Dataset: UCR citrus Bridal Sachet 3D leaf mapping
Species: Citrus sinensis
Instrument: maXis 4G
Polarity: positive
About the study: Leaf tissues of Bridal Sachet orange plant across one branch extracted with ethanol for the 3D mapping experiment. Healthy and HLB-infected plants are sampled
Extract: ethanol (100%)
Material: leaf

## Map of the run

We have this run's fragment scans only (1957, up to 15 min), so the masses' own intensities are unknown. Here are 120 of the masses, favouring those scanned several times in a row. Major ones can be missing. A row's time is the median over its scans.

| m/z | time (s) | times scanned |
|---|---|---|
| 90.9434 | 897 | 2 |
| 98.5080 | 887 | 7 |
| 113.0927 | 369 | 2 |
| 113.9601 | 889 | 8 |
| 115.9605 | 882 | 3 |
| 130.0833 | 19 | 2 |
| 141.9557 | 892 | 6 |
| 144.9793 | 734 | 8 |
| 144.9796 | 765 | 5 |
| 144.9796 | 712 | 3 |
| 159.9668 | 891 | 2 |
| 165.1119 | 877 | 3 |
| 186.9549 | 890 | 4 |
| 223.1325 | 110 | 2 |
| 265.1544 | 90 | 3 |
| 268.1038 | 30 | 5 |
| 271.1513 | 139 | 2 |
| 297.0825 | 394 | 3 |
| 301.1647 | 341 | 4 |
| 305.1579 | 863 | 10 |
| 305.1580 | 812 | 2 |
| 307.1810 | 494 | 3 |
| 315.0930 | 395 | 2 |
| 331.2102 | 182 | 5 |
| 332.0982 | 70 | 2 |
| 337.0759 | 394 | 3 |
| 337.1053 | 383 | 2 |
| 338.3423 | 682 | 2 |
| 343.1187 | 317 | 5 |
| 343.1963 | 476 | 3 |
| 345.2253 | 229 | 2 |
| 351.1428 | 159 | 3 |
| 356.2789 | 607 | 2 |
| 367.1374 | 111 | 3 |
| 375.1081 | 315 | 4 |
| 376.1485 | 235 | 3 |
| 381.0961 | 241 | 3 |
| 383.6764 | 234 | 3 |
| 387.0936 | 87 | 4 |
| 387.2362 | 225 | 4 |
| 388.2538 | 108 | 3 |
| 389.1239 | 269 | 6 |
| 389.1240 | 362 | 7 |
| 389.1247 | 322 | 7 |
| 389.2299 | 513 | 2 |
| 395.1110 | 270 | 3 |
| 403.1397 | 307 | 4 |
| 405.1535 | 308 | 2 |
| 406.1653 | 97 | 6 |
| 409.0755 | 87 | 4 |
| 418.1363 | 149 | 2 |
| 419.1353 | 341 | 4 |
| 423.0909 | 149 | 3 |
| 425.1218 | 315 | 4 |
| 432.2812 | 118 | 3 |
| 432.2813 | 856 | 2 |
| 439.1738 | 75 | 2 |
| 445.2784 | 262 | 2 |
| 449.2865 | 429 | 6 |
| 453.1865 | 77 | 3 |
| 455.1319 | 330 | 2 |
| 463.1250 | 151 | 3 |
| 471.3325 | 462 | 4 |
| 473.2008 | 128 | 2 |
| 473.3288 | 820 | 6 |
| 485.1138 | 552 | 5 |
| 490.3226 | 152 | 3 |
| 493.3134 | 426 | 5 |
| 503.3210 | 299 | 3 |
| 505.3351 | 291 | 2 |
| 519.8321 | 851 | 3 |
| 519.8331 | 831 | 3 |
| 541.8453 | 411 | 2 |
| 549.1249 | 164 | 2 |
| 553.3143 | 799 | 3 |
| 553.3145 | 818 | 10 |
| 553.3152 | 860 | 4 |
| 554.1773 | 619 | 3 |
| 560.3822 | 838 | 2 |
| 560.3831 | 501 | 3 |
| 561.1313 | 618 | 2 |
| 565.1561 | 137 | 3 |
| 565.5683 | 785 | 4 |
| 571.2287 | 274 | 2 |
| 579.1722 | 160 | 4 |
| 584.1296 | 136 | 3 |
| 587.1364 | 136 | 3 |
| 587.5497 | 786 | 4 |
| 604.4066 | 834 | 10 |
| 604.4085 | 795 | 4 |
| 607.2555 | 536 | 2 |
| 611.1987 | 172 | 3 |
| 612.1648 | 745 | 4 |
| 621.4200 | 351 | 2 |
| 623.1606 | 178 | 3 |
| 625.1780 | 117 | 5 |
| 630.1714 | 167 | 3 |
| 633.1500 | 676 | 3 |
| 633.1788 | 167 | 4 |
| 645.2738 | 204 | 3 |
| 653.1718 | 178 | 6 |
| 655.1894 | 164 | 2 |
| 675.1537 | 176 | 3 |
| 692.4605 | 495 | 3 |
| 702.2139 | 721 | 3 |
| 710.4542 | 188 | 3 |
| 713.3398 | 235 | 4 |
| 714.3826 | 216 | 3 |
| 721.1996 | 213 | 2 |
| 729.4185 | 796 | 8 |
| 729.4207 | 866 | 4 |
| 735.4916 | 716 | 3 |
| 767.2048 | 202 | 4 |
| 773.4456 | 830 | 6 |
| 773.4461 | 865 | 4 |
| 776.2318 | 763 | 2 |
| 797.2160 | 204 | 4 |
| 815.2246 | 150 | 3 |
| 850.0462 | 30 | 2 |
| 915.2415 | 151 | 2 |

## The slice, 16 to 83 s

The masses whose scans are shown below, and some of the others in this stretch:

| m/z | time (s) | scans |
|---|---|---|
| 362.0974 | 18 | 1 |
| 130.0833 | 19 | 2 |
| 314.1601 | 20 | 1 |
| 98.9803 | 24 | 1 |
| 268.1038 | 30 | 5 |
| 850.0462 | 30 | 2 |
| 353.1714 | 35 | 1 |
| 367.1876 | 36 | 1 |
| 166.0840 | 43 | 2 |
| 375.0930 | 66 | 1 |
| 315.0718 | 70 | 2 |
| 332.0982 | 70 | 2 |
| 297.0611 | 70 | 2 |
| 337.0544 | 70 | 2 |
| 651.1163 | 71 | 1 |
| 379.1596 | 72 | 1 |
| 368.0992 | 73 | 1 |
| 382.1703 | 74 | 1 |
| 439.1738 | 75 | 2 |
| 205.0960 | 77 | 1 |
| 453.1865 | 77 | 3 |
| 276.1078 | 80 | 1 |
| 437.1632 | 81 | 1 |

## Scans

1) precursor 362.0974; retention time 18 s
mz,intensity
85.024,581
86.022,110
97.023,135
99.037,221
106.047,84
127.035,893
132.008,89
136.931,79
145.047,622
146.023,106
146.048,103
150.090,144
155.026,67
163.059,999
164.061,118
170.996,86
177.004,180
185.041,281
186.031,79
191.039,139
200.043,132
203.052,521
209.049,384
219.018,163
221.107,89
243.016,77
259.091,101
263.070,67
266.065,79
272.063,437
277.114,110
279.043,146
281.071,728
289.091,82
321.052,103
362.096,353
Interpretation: Mass differences fit C6H10O5 to 200.043.

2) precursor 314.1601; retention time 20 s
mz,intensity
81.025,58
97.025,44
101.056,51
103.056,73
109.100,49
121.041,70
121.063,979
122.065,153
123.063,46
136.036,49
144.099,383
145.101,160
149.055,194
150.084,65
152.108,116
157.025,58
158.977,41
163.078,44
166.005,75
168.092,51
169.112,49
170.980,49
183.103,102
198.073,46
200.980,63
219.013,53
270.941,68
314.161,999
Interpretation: Mass differences fit C6H10O5 to 152.108. Small ions: 152.108 C9H14NO+.

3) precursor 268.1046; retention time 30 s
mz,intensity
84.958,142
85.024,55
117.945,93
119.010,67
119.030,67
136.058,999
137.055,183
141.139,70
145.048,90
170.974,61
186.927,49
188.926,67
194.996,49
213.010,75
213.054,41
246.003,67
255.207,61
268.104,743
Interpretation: Ion C10H14N5O4+, likely [M+H]+ of C10H13N5O4; structure open. Class: Purine nucleosides. This scan alone may not settle the call.
Peak formulas, by exact mass: 137.055 = C3H9N2O4+ loss of C7H5N3; 145.048 = C6H9O4+ loss of C4H5N5; 268.104 = C10H14N5O4+ (precursor)
Candidates for C10H13N5O4 [M+H]+, with the chance of each: Adenosine, Nc1ncnc2c1ncn2C1OC(CO)C(O)C1O, p=26%; none of these, p=74%

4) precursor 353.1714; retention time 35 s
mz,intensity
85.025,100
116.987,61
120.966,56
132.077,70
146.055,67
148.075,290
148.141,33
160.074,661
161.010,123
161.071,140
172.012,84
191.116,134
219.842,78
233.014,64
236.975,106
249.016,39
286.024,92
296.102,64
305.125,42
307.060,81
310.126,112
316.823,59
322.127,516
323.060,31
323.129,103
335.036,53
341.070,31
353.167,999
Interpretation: Tentatively CNCCc1c[nH]c2ccc(OC3OC(CO)C(O)C(O)C3O)cc12 or a related isomer (C17H24N2O6, [M+H]+). This scan alone may not settle the call.
Peak formulas, by exact mass: 148.075 = C9H10NO+; 160.074 = C10H10NO+ loss of C7H15NO5; 161.071 = C9H9N2O+ loss of C8H16O5; 191.116 = C11H15N2O+ loss of C6H10O5; 310.126 = C15H20NO6+ loss of C2H5N; 322.127 = C16H20NO6+ loss of CH5N; 353.167 = C17H25N2O6+ (precursor)

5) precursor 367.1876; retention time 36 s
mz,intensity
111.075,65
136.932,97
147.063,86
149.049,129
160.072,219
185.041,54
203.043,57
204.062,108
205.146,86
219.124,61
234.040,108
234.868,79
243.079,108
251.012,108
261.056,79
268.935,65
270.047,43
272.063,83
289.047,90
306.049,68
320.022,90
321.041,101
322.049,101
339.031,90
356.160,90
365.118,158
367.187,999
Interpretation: Composition C18H27N2O6+; not identified further. This scan alone may not settle the call.

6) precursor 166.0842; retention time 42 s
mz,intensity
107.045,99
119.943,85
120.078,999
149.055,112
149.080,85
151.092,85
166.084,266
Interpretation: Tentative composition C7H13NNaO2+. This scan alone may not settle the call.
Peak formulas, by exact mass: 107.045 = C5H8NaO+ loss of C2H5NO; 120.078 = C6H11NNa+ loss of CH2O2; 166.084 = C7H13NNaO2+ (precursor)

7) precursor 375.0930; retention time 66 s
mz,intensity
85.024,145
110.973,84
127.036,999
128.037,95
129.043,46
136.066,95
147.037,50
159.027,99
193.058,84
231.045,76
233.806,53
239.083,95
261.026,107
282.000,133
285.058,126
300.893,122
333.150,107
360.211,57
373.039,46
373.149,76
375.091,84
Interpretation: Tentative composition C15H19O11+. This scan alone may not settle the call. Some main peaks are unassigned, so the spectrum may be mixed.

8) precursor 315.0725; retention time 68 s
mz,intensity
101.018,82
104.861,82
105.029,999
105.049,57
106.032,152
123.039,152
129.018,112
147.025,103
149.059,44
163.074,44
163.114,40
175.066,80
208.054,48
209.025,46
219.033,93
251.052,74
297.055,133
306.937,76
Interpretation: Tentative composition C14H11N4O5+. This scan alone may not settle the call.
Peak formulas, by exact mass: 105.029 = C2H5N2O3+

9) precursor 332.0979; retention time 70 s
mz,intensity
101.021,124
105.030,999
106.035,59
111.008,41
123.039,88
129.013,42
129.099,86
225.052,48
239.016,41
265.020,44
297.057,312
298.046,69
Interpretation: Composition C13H18NO9+; not identified further. This scan alone may not settle the call. Some main peaks are unassigned, so the spectrum may be mixed.

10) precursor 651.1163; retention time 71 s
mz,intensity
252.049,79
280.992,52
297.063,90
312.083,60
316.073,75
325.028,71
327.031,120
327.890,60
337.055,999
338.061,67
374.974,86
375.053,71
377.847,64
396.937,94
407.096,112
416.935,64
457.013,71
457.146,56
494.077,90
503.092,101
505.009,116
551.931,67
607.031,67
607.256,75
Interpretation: Tentative composition C26H28NaO18+.
Peak formulas, by exact mass: 337.055 = C15H13O9+

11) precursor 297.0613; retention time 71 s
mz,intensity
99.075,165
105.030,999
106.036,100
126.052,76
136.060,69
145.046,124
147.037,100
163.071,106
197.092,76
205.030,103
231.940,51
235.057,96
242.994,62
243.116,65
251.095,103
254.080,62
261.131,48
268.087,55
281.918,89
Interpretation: Tentative composition C13H13O8+. This scan alone may not settle the call. Some main peaks are unassigned, so the spectrum may be mixed.

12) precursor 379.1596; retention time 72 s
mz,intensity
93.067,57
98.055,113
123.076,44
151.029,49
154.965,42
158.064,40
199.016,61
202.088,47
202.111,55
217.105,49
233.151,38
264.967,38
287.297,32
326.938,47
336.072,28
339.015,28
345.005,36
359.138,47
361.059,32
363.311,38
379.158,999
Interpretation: Composition C14H28NaO10+; not identified further. This ion alone may not settle the call.

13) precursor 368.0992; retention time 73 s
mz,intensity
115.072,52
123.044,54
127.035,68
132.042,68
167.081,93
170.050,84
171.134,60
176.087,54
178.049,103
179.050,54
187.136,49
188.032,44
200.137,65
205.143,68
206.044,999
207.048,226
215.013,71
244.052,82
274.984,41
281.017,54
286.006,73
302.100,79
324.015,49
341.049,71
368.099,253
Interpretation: Ion C16H18NO9+, likely [M+H]+ of C16H17NO9; structure open. This scan alone may not settle the call.
Peak formulas, by exact mass: 123.044 = C7H7O2+; 178.049 = C9H8NO3+ loss of C7H10O6; 179.050 = C13H7O+; 206.044 = C10H8NO4+ loss of C6H10O5; 368.099 = C16H18NO9+ (precursor)
Candidates for C16H17NO9 [M+H]+, with the chance of each: Xanthurenate-8-O-glucoside, O=C(O)c1cc(O)c2cccc(OC3OC(CO)C(O)C(O)C3O)c2n1, p=16%; O=C(O)c1cc(OC2OC(CO)C(O)C(O)C2O)c2cccc(O)c2n1, p=3%; none of these, p=81%

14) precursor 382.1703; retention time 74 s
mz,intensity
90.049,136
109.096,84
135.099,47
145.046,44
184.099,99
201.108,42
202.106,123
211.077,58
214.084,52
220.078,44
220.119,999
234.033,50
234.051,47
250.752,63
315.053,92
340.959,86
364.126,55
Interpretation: Tentatively CC(C)(COC1OC(CO)C(O)C(O)C1O)C(O)C(=O)NCCC(=O)O or a related isomer (C15H27NO10, [M+H]+). Class: Fatty Acyls. This scan alone may not settle the call.
Peak formulas, by exact mass: 202.106 = C9H16NO4+ loss of C6H12O6; 220.119 = C9H18NO5+ loss of C6H10O5
Candidates for C15H27NO10 [M+H]+, with the chance of each: CC(C)(COC1OC(CO)C(O)C(O)C1O)C(O)C(=O)NCCC(=O)O, p=21%; none of these, p=79%

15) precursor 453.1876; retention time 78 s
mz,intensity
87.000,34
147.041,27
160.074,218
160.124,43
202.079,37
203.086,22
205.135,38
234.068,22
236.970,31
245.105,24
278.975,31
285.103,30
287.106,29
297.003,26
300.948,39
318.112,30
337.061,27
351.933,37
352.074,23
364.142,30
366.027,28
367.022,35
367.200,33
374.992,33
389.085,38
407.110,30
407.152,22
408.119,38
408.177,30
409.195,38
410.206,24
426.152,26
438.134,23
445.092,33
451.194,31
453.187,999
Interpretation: Ion C21H29N2O9+, likely [M+H]+ of C21H28N2O9; structure open. This scan alone may not settle the call.
Peak formulas, by exact mass: 160.074 = C10H10NO+; 203.086 = C16H11+; 205.135 = C12H17N2O+; 245.105 = C17H13N2+; 318.112 = C20H16NO3+; 409.195 = C20H29N2O7+ loss of CO2; 453.187 = C21H29N2O9+ (precursor)

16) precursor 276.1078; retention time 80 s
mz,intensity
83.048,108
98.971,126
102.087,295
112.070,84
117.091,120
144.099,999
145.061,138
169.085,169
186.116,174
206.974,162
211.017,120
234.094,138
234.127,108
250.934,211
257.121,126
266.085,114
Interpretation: Tentative composition C11H18NO7+. This scan alone may not settle the call.

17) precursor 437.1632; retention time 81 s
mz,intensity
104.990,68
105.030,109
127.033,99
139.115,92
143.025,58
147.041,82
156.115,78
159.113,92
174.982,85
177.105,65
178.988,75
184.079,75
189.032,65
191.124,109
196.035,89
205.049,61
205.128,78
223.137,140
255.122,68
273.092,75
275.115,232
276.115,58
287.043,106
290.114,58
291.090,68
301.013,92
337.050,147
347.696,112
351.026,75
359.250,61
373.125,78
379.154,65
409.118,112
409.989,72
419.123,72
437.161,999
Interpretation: Composition C16H30NaO12+; not identified further. This ion alone may not settle the call.

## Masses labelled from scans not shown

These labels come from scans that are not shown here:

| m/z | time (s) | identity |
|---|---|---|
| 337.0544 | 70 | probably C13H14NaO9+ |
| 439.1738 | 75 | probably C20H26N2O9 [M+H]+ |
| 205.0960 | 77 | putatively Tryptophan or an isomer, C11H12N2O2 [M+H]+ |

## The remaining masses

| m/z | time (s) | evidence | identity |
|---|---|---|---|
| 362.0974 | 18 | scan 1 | unlabelled |
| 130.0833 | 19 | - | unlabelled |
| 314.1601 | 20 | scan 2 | unlabelled |
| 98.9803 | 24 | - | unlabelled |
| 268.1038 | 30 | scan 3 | probably C10H13N5O4 [M+H]+ |
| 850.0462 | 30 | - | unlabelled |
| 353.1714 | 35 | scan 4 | tentatively CNCCc1c[nH]c2ccc(OC3OC(CO)C(O)C(O)C3O)cc12 or an isomer, C17H24N2O6 [M+H]+ |
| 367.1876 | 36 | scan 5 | probably C18H27N2O6+ |
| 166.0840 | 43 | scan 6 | tentatively C7H13NNaO2+ |
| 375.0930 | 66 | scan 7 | tentatively C15H19O11+ (the spectrum may be mixed) |
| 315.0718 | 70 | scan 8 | tentatively C14H11N4O5+ |
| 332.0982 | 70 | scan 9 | probably C13H18NO9+ (the spectrum may be mixed) |
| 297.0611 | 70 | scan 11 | tentatively C13H13O8+ (the spectrum may be mixed) |
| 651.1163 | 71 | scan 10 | tentatively C26H28NaO18+ |
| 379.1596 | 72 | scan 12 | probably C14H28NaO10+ |
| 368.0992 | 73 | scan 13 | probably C16H17NO9 [M+H]+ |
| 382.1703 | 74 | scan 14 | tentatively CC(C)(COC1OC(CO)C(O)C(O)C1O)C(O)C(=O)NCCC(=O)O or an isomer, C15H27NO10 [M+H]+ |
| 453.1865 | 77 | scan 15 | probably C21H28N2O9 [M+H]+ |
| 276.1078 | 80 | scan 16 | tentatively C11H18NO7+ |
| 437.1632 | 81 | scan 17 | probably C16H30NaO12+ |